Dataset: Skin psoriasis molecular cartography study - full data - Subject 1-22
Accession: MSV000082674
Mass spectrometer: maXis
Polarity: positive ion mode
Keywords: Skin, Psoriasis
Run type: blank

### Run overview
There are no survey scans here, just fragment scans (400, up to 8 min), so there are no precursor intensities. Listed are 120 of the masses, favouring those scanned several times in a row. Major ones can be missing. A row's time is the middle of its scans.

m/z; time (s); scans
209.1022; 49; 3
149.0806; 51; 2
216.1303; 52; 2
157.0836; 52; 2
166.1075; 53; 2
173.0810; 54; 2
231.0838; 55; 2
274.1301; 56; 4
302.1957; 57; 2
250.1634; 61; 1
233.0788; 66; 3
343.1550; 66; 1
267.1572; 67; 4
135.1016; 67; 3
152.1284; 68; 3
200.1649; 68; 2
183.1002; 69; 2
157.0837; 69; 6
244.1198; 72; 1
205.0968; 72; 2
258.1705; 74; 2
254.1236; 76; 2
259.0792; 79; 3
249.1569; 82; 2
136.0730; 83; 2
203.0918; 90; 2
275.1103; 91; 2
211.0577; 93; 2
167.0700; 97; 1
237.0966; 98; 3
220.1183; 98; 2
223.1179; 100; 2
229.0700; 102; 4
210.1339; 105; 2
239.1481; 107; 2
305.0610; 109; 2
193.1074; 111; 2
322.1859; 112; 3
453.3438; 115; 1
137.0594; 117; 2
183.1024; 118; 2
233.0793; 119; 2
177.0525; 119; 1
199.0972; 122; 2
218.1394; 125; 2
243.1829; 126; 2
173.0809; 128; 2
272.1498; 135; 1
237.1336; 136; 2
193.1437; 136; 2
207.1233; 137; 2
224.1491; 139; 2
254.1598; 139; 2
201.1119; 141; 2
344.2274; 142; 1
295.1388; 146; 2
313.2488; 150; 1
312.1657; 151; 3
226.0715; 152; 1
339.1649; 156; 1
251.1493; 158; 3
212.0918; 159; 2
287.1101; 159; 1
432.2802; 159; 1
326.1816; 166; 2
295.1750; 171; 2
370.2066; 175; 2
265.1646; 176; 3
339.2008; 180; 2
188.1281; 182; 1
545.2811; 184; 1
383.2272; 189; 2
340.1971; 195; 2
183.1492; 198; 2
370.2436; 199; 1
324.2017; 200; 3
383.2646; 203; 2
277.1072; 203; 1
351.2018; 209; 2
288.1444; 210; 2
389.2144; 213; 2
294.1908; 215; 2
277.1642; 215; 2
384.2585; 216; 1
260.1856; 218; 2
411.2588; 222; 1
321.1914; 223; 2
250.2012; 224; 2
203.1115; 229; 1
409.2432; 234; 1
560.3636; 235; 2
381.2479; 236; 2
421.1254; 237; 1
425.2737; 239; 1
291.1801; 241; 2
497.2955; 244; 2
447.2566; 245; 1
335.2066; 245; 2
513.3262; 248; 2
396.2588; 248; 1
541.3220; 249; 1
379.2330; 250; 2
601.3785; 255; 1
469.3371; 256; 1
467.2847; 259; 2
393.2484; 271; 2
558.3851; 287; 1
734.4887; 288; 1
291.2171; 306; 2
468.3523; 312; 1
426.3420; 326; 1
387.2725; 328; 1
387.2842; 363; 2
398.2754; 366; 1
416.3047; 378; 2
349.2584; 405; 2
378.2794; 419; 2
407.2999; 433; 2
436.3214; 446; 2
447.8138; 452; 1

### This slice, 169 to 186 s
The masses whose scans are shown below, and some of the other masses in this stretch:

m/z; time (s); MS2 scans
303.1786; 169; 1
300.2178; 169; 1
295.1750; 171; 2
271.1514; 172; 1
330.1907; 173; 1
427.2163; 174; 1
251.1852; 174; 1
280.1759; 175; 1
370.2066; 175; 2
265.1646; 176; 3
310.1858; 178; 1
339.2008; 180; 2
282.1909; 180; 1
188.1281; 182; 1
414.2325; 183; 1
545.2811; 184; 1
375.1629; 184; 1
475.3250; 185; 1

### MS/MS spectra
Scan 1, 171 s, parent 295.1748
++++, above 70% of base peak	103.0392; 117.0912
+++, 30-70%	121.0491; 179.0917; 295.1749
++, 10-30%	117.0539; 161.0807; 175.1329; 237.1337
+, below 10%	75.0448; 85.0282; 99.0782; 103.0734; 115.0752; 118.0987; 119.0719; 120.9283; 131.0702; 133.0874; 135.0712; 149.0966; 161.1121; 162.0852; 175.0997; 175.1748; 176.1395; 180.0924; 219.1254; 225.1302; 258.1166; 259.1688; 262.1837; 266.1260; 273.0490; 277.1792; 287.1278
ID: C13H27O7+; most likely C13H26O7 as [M+H]+. No structure assigned.
Peaks:
295.1749: precursor
237.1337: C10H21O6+ (loss of C3H6O)
179.0917: C7H15O5+
175.1329: C9H19O3+
161.0807: C7H13O4+
131.0702: C6H11O3+
121.0491: C4H9O4+
117.0912: C6H13O2+
117.0539: C5H9O3+
115.0752: C6H11O2+
103.0392: C4H7O3+

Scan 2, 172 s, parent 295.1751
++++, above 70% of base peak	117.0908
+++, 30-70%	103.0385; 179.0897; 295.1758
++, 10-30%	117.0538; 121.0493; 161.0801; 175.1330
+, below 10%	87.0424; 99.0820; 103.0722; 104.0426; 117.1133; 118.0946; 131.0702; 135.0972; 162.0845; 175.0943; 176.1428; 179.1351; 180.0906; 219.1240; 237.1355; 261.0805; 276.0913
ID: C13H27O7+; most likely C13H26O7 as [M+H]+. No structure assigned.
Peaks:
295.1758: precursor
219.1240: C10H19O5+ (loss of C3H8O2)
175.1330: C9H19O3+
161.0801: C7H13O4+
121.0493: C4H9O4+
117.0908: C6H13O2+
117.0538: C5H9O3+
103.0385: C4H7O3+

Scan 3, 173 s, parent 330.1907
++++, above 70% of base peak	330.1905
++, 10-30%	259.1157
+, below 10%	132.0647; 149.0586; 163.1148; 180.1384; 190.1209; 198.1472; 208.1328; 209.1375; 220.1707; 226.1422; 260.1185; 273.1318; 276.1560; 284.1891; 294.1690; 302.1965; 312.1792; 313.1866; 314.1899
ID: C16H28NO6+; most likely C16H27NO6 as [M+H]+. No structure assigned.
Peaks:
330.1905: precursor
313.1866: C16H27NO5+•
312.1792: C16H26NO5+ (loss of H2O)
302.1965: C15H28NO5+ (loss of CO)
294.1690: C16H24NO4+ (loss of 2 H2O)
273.1318: C13H21O6+ (loss of C3H7N)
259.1157: C12H19O6+ (loss of C4H9N)
226.1422: C12H20NO3+
220.1707: C14H22NO+
208.1328: C12H18NO2+
198.1472: C11H20NO2+
180.1384: C11H18NO+
149.0586: C9H9O2+
132.0647: C5H10NO3+

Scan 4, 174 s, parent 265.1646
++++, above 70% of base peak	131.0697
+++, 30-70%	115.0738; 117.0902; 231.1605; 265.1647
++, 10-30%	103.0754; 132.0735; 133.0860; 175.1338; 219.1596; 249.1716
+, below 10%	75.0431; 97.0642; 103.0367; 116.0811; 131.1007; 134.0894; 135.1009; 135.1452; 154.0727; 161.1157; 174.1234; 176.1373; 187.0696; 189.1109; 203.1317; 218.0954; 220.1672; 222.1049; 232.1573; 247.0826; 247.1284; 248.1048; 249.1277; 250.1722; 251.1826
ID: Ion formula C12H25O6+; adduct and structure open.
Peaks:
265.1647: precursor
219.1596: C11H23O4+ (loss of CH2O2)
189.1109: C9H17O4+ (loss of C3H8O2)
175.1338: C9H19O3+ (loss of C3H6O3)
135.1009: C6H15O3+
133.0860: C6H13O3+
131.0697: C6H11O3+
117.0902: C6H13O2+
103.0754: C5H11O2+
97.0642: C6H9O+
75.0431: C3H7O2+

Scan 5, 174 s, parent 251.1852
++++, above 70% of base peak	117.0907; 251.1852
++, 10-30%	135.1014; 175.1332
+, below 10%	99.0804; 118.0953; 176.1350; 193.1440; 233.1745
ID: C12H27O5+; most likely C12H26O5 as [M+H]+. No structure assigned. Class: Organooxygen compounds.
Peaks:
251.1852: precursor
193.1440: C9H21O4+ (loss of C3H6O)
175.1332: C9H19O3+ (loss of C3H8O2)
135.1014: C6H15O3+
117.0907: C6H13O2+
99.0804: C6H11O+
Chance of each structure for C12H26O5 [M+H]+:
29% CC(O)COCC(C)OC(C)COCC(C)O
18% Tetrapropylene glycol, CC(O)COC(C)COC(C)COC(C)CO
17% CC(O)COC(C)COCC(C)OCC(C)O
9% 1-[2-[2-(2-hydroxypropoxy)propoxy]propoxy]propan-2-ol, CC(O)COCC(C)OCC(C)OCC(C)O
9% 3-[3-[3-(3-hydroxypropoxy)propoxy]propoxy]propan-1-ol, OCCCOCCCOCCCOCCCO
18% other

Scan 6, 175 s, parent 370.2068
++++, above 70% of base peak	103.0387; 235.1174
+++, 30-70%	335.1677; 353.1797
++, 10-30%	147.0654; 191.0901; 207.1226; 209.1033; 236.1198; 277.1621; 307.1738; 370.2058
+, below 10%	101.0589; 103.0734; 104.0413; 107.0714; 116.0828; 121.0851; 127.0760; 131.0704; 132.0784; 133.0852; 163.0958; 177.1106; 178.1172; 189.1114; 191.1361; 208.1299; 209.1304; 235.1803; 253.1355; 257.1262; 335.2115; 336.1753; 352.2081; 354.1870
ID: Precursor loses NH3 to 353.1797, H2O + NH3 to 335.1677. Candidate ion formulas, none certain: C15H32NO9+ 0.89. Top candidate: [M+NH4]+ of C15H28O9. If C15H32NO9+: assigned product ions: 353.1797 C15H29O9+, 335.1677 C15H27O8+, 307.1738 C14H27O7+, 235.1174 C10H19O6+, 209.1033 C8H17O6+, 207.1226 C9H19O5+, 191.0901 C8H15O5+, 177.1106 C8H17O4+, 163.0958 C7H15O4+, 147.0654 C6H11O4+, 133.0852 C6H13O3+, 131.0704 C6H11O3+, 127.0760 C7H11O2+, 121.0851 C5H13O3+, 103.0387 C4H7O3+, 101.0589 C5H9O2+. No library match.

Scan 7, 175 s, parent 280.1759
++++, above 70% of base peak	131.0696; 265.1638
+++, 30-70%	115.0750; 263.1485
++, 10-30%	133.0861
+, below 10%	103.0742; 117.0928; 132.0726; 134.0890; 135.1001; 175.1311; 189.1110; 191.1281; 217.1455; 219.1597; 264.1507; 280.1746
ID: C12H26NO6+; most likely C12H22O6 as [M+NH4]+. No structure assigned.
Peaks:
280.1746: precursor
263.1485: C12H23O6+ (loss of NH3)
219.1597: C11H23O4+ (loss of CH3NO2)
191.1281: C9H19O4+ (loss of C3H7NO2)
189.1110: C9H17O4+ (loss of C3H9NO2)
133.0861: C6H13O3+
131.0696: C6H11O3+
115.0750: C6H11O2+
103.0742: C5H11O2+

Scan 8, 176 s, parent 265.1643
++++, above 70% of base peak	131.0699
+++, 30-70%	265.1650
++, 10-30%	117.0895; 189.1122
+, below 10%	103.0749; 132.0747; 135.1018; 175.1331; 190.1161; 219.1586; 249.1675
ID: Ion formula C12H25O6+; adduct and structure open.
Peaks:
265.1650: precursor
219.1586: C11H23O4+ (loss of CH2O2)
189.1122: C9H17O4+ (loss of C3H8O2)
175.1331: C9H19O3+ (loss of C3H6O3)
135.1018: C6H15O3+
131.0699: C6H11O3+
103.0749: C5H11O2+

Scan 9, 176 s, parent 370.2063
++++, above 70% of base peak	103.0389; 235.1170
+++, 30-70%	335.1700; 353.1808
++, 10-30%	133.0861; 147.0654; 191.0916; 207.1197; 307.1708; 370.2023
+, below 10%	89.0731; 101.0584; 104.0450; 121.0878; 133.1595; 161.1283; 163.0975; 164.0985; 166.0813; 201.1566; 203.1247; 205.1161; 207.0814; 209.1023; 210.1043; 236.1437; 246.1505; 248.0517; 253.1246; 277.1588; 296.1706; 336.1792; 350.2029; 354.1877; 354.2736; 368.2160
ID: Precursor loses NH3 to 353.1808, H2O + NH3 to 335.1700. Candidate ion formulas, none certain: C15H32NO9+ 0.73. Top candidate: [M+NH4]+ of C15H28O9. If C15H32NO9+: assigned ions: 353.1808 C15H29O9+, 335.1700 C15H27O8+, 296.1706 C12H26NO7+, 235.1170 C10H19O6+, 209.1023 C8H17O6+, 191.0916 C8H15O5+, 163.0975 C7H15O4+, 147.0654 C6H11O4+, 133.0861 C6H13O3+, 103.0389 C4H7O3+, 101.0584 C5H9O2+. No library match.

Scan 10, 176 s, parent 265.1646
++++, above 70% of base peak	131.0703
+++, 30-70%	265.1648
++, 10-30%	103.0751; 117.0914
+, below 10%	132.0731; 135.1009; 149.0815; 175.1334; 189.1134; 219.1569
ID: Ion formula C12H25O6+; adduct and structure open.
Peaks:
265.1648: precursor
131.0703: C6H11O3+
117.0914: C6H13O2+
103.0751: C5H11O2+

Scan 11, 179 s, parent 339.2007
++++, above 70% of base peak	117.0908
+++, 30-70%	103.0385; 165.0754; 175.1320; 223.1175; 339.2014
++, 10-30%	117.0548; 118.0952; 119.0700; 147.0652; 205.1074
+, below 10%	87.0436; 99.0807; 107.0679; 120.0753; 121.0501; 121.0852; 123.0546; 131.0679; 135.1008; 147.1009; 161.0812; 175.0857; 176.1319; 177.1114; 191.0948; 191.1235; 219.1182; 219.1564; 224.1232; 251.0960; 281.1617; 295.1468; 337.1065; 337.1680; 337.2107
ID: C15H31O8+; most likely C15H30O8 as [M+H]+. No structure assigned.
Peaks:
339.2014: precursor
223.1175: C9H19O6+
205.1074: C9H17O5+
177.1114: C8H17O4+
175.1320: C9H19O3+
165.0754: C6H13O5+
161.0812: C7H13O4+
147.1009: C7H15O3+
147.0652: C6H11O4+
135.1008: C6H15O3+
121.0501: C4H9O4+
119.0700: C5H11O3+
117.0908: C6H13O2+
117.0548: C5H9O3+
103.0385: C4H7O3+
99.0807: C6H11O+
87.0436: C4H7O2+

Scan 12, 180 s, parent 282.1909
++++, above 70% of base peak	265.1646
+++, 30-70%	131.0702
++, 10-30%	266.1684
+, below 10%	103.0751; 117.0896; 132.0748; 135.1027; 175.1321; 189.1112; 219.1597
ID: C12H28NO6+; most likely C12H24O6 as [M+NH4]+. No structure assigned.
Peaks:
265.1646: C12H25O6+ (loss of NH3)
189.1112: C9H17O4+
131.0702: C6H11O3+
103.0751: C5H11O2+
Chance of each structure for C12H24O6 [M+NH4]+:
14% CC(O)COC(C)COC(C)COC(C)C(=O)O (in silico)
86% other

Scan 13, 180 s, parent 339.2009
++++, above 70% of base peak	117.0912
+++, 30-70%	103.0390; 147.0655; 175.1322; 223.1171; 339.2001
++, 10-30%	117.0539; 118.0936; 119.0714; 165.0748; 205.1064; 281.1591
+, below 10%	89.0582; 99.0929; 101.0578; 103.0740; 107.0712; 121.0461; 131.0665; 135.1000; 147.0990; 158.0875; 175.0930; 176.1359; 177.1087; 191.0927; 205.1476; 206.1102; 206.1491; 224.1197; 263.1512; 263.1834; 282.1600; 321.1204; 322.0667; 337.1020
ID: C15H31O8+; most likely C15H30O8 as [M+H]+. No structure assigned.
Peaks:
339.2001: precursor
281.1591: C12H25O7+ (loss of C3H6O)
223.1171: C9H19O6+
205.1064: C9H17O5+
175.1322: C9H19O3+
165.0748: C6H13O5+
147.0655: C6H11O4+
119.0714: C5H11O3+
117.0912: C6H13O2+
117.0539: C5H9O3+
107.0712: C4H11O3+
103.0740: C5H11O2+
103.0390: C4H7O3+

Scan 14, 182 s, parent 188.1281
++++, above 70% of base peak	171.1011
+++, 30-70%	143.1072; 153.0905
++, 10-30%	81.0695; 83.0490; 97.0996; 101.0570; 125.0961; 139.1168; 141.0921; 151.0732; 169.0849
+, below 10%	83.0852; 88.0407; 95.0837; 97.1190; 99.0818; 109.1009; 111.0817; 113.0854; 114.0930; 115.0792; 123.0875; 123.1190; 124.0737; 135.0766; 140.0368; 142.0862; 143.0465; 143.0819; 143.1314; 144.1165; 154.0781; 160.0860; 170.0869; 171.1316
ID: Ion formula C9H18NO3+; adduct and structure open.
Peaks:
171.1011: C9H15O3+ (loss of NH3)
153.0905: C9H13O2+ (loss of H2O + NH3)
143.1072: C8H15O2+ (loss of CH3NO)
142.0862: C7H12NO2+ (loss of C2H6O)
141.0921: C8H13O2+ (loss of CH5NO)
125.0961: C8H13O+ (loss of CH5NO2)
109.1009: C8H13+ (loss of CH5NO3)
83.0852: C6H11+
83.0490: C5H7O+
81.0695: C6H9+

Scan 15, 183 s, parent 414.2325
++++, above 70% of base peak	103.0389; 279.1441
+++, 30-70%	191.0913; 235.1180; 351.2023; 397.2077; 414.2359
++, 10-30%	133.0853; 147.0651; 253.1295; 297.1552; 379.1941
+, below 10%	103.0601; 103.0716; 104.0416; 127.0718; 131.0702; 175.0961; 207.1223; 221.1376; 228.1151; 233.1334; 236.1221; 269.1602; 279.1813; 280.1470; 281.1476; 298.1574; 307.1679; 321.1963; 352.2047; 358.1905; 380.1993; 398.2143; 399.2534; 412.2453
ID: C17H36NO10+; most likely C17H32O10 as [M+NH4]+. No structure assigned. Class: Carboxylic acids and derivatives.
Peaks:
414.2359: precursor
397.2077: C17H33O10+ (loss of NH3)
379.1941: C17H31O9+ (loss of H2O + NH3)
351.2023: C16H31O8+ (loss of CH5NO2)
297.1552: C12H25O8+
279.1813: C13H27O6+
279.1441: C12H23O7+
269.1602: C11H25O7+
253.1295: C10H21O7+
235.1180: C10H19O6+
221.1376: C10H21O5+
207.1223: C9H19O5+
191.0913: C8H15O5+
175.0961: C8H15O4+
147.0651: C6H11O4+
133.0853: C6H13O3+
131.0702: C6H11O3+
103.0389: C4H7O3+

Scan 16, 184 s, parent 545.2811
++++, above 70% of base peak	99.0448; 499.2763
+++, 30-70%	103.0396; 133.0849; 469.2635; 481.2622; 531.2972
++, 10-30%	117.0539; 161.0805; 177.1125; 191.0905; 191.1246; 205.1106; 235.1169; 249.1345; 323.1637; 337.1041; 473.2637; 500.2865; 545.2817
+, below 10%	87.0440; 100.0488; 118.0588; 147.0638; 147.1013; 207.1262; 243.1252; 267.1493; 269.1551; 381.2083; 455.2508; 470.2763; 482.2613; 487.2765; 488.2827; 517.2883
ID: Precursor loses CH2O2 to 499.2763, CH2O2 + H2O to 481.2622. Low-mass fragments fit 117.0539 C5H9O3+, 103.0396 C4H7O3+, 99.0448 C5H7O2+, 87.0440 C4H7O2+. No formula scored well. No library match.

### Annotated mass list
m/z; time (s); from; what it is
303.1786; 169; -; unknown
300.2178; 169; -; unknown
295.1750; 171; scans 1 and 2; probably C13H26O7 [M+H]+, in a PEG-type series, so probably a contaminant
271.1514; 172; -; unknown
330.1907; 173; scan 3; probably C16H27NO6 [M+H]+
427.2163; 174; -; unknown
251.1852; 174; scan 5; probably C12H26O5 [M+H]+
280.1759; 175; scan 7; probably C12H22O6 [M+NH4]+
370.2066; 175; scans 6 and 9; unknown
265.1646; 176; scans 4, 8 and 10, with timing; probably [M+H]+ of the molecule that gives 282.1909 (C12H24O6)
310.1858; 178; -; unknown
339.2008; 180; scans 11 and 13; probably C15H30O8 [M+H]+, in a PEG-type series, so probably a contaminant
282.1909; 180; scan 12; probably C12H24O6 [M+NH4]+
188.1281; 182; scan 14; C9H18NO3+
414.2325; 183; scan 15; probably C17H32O10 [M+NH4]+
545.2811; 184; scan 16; unknown
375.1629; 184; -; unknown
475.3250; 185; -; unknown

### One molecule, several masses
- At 180 s, 2 masses probably come from one molecule, C12H24O6: 282.1909 [M+NH4]+ and 265.1646 [M+H]+.